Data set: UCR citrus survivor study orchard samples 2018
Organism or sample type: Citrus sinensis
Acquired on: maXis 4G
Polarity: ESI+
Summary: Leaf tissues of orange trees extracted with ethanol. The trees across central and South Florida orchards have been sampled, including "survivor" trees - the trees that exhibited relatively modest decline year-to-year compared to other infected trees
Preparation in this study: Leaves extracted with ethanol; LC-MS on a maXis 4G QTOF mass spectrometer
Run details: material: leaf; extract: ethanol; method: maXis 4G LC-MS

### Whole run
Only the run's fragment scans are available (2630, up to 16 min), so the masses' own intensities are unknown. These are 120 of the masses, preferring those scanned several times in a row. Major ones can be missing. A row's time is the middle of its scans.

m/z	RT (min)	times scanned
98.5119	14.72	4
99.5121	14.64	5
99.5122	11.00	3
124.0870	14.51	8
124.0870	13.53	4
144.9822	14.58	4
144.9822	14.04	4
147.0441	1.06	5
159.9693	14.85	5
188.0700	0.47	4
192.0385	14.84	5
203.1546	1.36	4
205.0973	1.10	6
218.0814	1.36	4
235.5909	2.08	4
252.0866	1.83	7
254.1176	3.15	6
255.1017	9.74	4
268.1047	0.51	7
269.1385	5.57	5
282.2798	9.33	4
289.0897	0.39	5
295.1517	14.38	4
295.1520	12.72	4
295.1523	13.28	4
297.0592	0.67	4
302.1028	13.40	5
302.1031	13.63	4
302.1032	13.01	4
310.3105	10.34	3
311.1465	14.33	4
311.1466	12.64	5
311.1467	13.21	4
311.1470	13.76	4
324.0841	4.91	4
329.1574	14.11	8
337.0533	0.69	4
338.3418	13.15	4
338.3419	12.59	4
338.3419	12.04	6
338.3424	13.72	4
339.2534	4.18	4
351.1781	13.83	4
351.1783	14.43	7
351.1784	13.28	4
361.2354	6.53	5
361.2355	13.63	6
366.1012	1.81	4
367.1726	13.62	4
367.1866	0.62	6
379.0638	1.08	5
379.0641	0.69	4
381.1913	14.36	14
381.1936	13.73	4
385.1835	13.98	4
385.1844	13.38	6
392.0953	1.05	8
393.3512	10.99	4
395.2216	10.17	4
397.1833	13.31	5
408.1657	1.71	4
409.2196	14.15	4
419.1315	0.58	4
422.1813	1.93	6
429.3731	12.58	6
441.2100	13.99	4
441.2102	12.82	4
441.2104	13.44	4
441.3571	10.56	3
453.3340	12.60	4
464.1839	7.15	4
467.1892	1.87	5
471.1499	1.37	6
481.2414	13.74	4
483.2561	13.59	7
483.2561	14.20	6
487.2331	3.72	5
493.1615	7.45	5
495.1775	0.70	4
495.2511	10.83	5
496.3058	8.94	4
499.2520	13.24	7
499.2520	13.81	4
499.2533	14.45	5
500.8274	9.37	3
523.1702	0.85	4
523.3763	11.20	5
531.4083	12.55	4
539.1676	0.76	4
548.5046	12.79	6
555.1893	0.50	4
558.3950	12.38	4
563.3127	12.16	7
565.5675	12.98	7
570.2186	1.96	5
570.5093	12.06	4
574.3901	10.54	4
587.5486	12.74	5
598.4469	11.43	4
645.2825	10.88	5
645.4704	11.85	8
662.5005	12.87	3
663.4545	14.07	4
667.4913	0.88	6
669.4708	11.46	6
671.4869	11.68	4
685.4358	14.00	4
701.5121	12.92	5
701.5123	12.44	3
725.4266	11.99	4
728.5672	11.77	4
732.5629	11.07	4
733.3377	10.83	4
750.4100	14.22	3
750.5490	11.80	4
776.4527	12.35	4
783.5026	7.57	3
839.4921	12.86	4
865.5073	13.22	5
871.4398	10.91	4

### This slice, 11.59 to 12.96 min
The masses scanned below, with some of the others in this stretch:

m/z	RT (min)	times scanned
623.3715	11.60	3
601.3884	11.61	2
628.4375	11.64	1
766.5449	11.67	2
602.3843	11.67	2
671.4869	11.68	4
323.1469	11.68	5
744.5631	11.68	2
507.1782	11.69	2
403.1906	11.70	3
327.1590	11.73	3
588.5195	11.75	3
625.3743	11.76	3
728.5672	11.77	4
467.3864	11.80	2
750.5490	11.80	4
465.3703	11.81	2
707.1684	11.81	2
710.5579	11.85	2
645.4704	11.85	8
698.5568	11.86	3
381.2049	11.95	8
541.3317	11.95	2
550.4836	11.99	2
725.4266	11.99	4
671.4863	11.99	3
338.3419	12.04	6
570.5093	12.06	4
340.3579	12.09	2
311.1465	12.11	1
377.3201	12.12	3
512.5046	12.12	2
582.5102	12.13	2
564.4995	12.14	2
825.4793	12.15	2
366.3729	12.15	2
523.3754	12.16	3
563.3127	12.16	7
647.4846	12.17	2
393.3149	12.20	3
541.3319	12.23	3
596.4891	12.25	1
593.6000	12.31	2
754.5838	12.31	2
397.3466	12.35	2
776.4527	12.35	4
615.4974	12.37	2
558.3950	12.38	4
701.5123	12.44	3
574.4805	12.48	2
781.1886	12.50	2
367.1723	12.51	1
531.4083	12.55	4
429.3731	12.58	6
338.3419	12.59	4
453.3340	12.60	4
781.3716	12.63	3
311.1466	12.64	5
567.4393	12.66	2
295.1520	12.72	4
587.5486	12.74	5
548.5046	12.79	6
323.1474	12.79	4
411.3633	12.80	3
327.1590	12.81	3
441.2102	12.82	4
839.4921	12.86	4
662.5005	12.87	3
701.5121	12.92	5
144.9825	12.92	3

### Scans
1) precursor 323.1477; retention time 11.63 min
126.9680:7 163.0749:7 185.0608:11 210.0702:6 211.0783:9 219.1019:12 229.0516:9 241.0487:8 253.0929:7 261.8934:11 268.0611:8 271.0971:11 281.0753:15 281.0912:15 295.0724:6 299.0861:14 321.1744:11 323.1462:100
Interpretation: Unassigned.

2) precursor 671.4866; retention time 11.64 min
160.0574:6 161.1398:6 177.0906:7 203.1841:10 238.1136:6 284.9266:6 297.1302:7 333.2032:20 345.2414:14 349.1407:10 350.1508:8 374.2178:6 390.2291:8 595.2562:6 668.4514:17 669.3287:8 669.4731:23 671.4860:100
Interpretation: Small ions: 161.1398 C6H17N4O+.

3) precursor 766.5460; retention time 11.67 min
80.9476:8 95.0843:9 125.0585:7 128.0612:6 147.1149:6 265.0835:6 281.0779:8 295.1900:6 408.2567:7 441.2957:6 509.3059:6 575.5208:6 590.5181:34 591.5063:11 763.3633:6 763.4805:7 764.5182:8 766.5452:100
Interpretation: Tentative composition C41H77NNaO10+. This ion alone may not settle the call.

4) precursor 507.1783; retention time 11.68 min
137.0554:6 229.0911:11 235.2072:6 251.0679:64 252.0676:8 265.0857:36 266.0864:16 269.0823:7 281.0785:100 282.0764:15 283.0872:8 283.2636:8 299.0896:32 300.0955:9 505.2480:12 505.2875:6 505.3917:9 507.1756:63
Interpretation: Unassigned.

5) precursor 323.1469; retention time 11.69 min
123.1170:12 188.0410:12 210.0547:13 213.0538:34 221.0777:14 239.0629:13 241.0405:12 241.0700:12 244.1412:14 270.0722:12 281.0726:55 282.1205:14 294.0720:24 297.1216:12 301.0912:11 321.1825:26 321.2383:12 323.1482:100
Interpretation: Small ions: 123.1170 C9H15+.

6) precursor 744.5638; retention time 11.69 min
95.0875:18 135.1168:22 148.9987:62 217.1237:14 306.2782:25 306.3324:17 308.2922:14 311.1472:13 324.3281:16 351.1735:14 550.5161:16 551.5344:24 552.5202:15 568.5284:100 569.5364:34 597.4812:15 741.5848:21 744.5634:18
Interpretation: Composition C41H78NO10+; not identified further. A better scan would help confirm this.

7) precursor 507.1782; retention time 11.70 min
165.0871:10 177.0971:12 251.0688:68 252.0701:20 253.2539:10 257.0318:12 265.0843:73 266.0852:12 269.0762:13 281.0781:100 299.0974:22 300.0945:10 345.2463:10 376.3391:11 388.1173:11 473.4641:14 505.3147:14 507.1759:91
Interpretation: Not annotated.

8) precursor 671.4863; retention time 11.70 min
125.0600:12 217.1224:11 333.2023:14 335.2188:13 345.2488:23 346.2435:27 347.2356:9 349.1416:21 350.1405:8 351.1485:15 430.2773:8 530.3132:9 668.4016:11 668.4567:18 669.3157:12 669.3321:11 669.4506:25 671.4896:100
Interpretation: Small ions: 125.0600 C7H9O2+.

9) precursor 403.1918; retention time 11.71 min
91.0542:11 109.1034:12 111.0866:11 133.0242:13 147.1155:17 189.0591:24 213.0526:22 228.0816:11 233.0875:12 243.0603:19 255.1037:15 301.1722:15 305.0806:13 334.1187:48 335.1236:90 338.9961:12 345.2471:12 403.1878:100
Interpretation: Small ions: 91.0542 C7H7+.

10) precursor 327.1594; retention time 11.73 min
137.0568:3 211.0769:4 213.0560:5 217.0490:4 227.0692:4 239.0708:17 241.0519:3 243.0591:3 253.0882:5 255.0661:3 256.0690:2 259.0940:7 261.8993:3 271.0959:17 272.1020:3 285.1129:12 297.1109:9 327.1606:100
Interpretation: Likely formula C20H22O4 ([M+H]+, ion C20H23O4+). A better scan would help confirm this.
Chance of each structure for C20H22O4 [M+H]+: Dentatin, C=CC(C)(C)c1c2c(c(OC)c3ccc(=O)oc13)C=CC(C)(C)O2 22%; C=CCc1cc(O)c(O)c(-c2cc(CC=C)cc(OC)c2OC)c1 8%; Dehydrodieugenol, C=CCc1cc(OC)c(O)c(-c2cc(CC=C)cc(OC)c2O)c1 7%; C=CCc1cc(OC)c(O)c(-c2cc(CC=C)c(O)c(OC)c2)c1 7%; C=CCc1cc(O)c(-c2c(O)cc(CC=C)cc2OC)c(OC)c1 3%; none of these 53%
Peak assignments: 217.0490 = C12H9O4+; 227.0692 = C14H11O3+; 239.0708 = C15H11O3+ loss of C5H12O; 255.0661 = C15H11O4+ loss of C5H12; 271.0959 = C16H15O4+ loss of C4H8; 285.1129 = C17H17O4+ loss of C3H6; 297.1109 = C18H17O4+ loss of C2H6; 327.1606 = C20H23O4+ (precursor)

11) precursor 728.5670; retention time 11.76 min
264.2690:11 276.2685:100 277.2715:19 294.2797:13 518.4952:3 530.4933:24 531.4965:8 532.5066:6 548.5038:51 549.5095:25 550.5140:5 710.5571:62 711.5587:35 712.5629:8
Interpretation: Lipid HexCer 35:2;O3 (C41H77NO9, [M+H]+); chains and positions are not fixed.
Peak assignments: 264.2690 = C18H34N+; 276.2685 = C19H34N+; 294.2797 = C19H36NO+; 530.4933 = C35H64NO2+; 532.5066 = C35H66NO2+; 548.5038 = C35H66NO3+; 710.5571 = C41H76NO8+ loss of H2O

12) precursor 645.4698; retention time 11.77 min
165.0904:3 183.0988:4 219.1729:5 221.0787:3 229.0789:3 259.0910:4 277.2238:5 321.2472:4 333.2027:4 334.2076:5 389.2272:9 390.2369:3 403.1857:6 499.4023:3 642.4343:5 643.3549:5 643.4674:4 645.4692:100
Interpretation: Composition C37H66NaO7+; not identified further. A better scan would help confirm this.

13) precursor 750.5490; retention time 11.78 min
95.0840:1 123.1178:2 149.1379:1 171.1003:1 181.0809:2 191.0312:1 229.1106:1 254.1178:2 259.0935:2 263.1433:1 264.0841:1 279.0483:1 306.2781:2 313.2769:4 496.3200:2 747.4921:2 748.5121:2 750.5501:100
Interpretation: Appears at about the same time as scan 11, and together they fit one molecule, C41H77NO9, as [M+H]+ there and [M+Na]+ here. That would make the ion C41H77NNaO9+.

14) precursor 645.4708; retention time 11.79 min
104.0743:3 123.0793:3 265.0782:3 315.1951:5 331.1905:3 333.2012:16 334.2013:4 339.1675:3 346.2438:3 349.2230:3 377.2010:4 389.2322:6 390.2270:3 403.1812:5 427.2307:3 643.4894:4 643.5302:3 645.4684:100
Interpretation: Composition C37H66NaO7+; not identified further. A better scan would help confirm this.

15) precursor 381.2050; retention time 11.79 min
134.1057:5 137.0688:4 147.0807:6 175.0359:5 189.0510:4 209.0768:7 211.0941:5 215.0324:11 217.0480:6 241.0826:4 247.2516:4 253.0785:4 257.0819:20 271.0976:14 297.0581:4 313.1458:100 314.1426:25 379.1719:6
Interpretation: Tentative composition C22H30NaO4+. A better scan would help confirm this.

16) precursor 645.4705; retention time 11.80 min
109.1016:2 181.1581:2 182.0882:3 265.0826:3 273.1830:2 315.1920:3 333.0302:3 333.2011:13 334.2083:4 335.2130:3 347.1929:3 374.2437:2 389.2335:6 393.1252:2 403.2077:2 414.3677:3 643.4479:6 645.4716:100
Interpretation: Tentative composition C37H66NaO7+. A better scan would help confirm this.

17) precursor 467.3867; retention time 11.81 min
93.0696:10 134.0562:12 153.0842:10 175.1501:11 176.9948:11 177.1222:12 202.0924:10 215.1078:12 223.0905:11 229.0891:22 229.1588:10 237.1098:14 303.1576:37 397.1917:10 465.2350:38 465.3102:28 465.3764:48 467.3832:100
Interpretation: Small ions: 93.0696 C7H9+.

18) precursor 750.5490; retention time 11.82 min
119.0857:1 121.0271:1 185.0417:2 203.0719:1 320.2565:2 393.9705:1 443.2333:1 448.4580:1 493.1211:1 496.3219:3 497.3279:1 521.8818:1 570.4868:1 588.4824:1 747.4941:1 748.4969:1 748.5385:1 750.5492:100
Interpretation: Appears at about the same time as scan 11, and together they fit one molecule, C41H77NO9, as [M+H]+ there and [M+Na]+ here. A weak lead: HexCer 35:2;O3, C41H77NO9, [M+Na]+.
Peak assignments: 119.0857 = C9H11+; 185.0417 = C6H10NaO5+; 203.0719 = C15H9N+•; 320.2565 = C18H35NNaO2+; 496.3219 = C25H47NNaO7+; 570.4868 = C35H65NNaO3+; 588.4824 = C33H66NO7+; 750.5492 = C41H77NNaO9+ (precursor)

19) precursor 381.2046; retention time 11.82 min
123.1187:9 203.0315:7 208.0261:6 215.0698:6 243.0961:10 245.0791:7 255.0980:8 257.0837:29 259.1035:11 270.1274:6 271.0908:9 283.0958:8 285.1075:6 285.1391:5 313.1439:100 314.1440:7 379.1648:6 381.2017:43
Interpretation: Tentative composition C22H30NaO4+. A better scan would help confirm this.

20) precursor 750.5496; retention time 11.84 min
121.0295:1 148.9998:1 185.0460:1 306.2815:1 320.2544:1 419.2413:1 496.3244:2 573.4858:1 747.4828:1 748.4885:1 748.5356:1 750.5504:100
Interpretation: Comes out with scan 11, and the two masses fit one molecule, C41H77NO9, as [M+H]+ there and [M+Na]+ here. That would make the ion C41H77NNaO9+.
Peak assignments: 320.2544 = C18H35NNaO2+; 419.2413 = C22H36NaO6+; 750.5504 = C41H77NNaO9+ (precursor)

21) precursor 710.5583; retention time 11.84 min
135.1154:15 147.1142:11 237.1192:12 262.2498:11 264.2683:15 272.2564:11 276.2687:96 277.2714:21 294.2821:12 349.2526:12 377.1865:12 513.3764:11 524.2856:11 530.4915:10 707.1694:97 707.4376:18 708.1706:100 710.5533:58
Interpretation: Tentative composition C41H76NO8+.

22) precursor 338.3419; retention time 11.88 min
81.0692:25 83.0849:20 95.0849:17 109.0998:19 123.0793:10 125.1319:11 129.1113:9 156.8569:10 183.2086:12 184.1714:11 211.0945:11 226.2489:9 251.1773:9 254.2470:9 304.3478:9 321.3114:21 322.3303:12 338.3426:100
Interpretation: Composition C22H44NO+; not identified further.

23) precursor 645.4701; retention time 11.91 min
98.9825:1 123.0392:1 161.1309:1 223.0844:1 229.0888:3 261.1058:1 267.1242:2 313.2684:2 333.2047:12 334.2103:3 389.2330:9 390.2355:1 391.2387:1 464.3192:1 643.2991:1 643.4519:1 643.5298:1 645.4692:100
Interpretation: Tentative composition C37H66NaO7+. A better scan would help confirm this.

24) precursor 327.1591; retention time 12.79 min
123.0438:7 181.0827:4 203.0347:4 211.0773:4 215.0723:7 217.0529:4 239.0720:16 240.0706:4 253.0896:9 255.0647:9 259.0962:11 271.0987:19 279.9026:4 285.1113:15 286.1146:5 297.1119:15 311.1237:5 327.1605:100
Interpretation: Composition C20H23O4+; not identified further. A better scan would help confirm this.

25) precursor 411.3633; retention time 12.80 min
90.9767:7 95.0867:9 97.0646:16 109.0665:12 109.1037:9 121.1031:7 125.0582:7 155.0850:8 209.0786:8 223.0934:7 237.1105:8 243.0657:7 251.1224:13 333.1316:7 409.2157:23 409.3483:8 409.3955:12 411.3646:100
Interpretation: Small ions: 155.0850 C12H11+, 97.0646 C6H9O+.

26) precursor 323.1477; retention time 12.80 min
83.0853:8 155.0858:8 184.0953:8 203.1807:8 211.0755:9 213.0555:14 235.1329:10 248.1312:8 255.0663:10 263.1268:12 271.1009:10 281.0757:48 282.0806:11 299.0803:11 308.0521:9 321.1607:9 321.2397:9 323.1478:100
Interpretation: Mass differences fit C2H4O2 to 263.1268. Small ions: 155.0858 C12H11+, 83.0853 C6H11+.

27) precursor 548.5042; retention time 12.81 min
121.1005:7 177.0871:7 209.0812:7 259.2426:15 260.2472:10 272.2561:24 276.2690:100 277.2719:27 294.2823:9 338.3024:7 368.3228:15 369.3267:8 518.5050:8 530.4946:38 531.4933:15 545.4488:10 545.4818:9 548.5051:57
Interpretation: A weak lead: Cer 35:3;O2, C35H65NO3, [M+H]+.
Peak assignments: 121.1005 = C9H13+; 259.2426 = C19H31+; 276.2690 = C19H34N+; 530.4946 = C35H64NO2+ loss of H2O; 548.5051 = C35H66NO3+ (precursor)

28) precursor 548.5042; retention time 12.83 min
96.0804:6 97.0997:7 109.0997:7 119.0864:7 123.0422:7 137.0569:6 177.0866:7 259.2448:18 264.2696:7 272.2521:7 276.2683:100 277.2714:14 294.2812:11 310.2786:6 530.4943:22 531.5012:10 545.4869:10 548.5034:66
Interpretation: Likely the lipid Cer 35:3;O2 (C35H65NO3, [M+H]+).
Peak assignments: 96.0804 = C6H10N+; 119.0864 = C9H11+; 264.2696 = C18H34N+; 276.2683 = C19H34N+; 530.4943 = C35H64NO2+ loss of H2O; 531.5012 = C35H65NO2+•; 548.5034 = C35H66NO3+ (precursor)

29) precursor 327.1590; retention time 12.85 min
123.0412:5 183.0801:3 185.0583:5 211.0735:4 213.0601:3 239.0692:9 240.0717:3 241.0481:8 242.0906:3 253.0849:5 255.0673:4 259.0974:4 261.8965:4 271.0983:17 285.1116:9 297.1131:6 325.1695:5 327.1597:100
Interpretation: Likely formula C20H22O4 ([M+H]+, ion C20H23O4+).

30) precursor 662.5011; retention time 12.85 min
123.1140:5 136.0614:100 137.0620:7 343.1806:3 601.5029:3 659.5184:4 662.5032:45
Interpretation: Likely formula C40H63N5O3 ([M+H]+, ion C40H64N5O3+).
Chance of each structure for C40H63N5O3 [M+H]+: adenosylhopane, CC(CCC1OC(n2cnc3c(N)ncnc32)C(O)C1O)C1CCC2(C)C1CCC1(C)C2CCC2C3(C)CCCC(C)(C)C3CCC21C 52%; none of these 48%
Peak assignments: 136.0614 = C5H6N5+; 662.5032 = C40H64N5O3+ (precursor)

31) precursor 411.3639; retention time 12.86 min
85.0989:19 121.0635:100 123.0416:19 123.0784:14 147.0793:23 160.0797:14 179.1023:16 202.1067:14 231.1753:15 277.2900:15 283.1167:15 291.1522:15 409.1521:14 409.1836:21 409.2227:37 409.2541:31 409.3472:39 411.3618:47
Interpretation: Tentative composition C29H47O+. A better scan would help confirm this. Some main peaks are unassigned, so the spectrum may be mixed.

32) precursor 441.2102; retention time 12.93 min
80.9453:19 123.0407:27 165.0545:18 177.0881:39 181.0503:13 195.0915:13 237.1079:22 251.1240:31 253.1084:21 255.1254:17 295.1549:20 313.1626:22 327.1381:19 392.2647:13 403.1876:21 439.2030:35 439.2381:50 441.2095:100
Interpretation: No confident match or formula.

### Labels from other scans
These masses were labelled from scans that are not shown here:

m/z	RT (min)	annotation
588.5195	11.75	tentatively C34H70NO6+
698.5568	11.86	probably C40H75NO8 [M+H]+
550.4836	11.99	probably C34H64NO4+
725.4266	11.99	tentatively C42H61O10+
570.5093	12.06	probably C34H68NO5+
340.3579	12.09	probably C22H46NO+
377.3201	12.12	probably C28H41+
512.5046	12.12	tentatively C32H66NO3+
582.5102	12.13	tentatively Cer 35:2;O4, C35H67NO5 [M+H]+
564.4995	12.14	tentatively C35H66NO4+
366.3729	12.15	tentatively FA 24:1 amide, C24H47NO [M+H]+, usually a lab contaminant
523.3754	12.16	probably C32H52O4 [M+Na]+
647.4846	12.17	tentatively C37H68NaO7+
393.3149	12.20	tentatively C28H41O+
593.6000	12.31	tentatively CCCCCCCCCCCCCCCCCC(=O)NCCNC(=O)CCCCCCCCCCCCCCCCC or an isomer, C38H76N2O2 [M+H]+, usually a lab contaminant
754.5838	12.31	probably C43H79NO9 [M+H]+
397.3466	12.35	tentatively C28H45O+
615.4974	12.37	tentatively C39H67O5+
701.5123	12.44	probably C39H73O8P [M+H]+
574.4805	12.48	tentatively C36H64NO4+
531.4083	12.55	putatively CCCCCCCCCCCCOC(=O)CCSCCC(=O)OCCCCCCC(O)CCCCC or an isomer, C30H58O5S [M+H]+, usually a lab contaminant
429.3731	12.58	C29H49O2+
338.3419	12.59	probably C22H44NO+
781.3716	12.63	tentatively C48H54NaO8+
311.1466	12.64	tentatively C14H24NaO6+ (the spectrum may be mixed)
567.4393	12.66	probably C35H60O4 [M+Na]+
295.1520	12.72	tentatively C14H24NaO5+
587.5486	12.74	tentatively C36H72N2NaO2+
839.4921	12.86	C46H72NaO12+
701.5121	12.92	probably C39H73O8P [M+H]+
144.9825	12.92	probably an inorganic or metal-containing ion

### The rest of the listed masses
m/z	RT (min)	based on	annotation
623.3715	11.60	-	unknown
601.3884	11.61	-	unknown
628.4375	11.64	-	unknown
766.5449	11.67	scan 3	tentatively C41H77NNaO10+
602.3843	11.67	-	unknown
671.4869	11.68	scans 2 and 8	unknown
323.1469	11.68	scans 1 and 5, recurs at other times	unknown (perhaps background, or a peak's tail)
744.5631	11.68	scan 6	probably C41H78NO10+
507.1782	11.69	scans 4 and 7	unknown
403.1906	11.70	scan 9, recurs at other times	unknown (perhaps background, or a peak's tail)
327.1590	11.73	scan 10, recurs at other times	probably C20H22O4 [M+H]+ (perhaps background, or a peak's tail)
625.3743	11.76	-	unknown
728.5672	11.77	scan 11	HexCer 35:2;O3, C41H77NO9 [M+H]+
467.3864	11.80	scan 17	unknown
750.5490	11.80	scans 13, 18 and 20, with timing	probably [M+Na]+ of the molecule that gives 728.5672 (HexCer 35:2;O3)
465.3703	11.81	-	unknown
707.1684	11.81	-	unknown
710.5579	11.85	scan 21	tentatively C41H76NO8+
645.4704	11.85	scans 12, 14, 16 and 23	probably C37H66NaO7+
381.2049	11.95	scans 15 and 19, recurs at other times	tentatively C22H30NaO4+ (perhaps background, or a peak's tail)
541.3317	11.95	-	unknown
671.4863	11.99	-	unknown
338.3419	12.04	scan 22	probably C22H44NO+
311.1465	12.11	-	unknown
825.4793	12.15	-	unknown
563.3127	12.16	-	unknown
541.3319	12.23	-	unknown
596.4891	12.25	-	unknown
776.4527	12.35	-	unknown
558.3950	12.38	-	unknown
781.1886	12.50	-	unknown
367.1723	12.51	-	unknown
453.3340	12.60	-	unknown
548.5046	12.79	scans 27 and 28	likely Cer 35:3;O2, C35H65NO3 [M+H]+
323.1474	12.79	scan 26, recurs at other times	unknown (perhaps background, or a peak's tail)
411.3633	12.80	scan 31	tentatively C29H47O+ (the spectrum may be mixed)
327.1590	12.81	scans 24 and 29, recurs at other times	probably C20H22O4 [M+H]+ (perhaps background, or a peak's tail)
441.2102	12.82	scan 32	unknown
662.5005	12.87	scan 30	probably C40H63N5O3 [M+H]+

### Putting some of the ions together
- At 11.77 min, 2 masses probably come from one molecule, HexCer 35:2;O3 (C41H77NO9): 728.5672 [M+H]+ and 750.5490 [M+Na]+.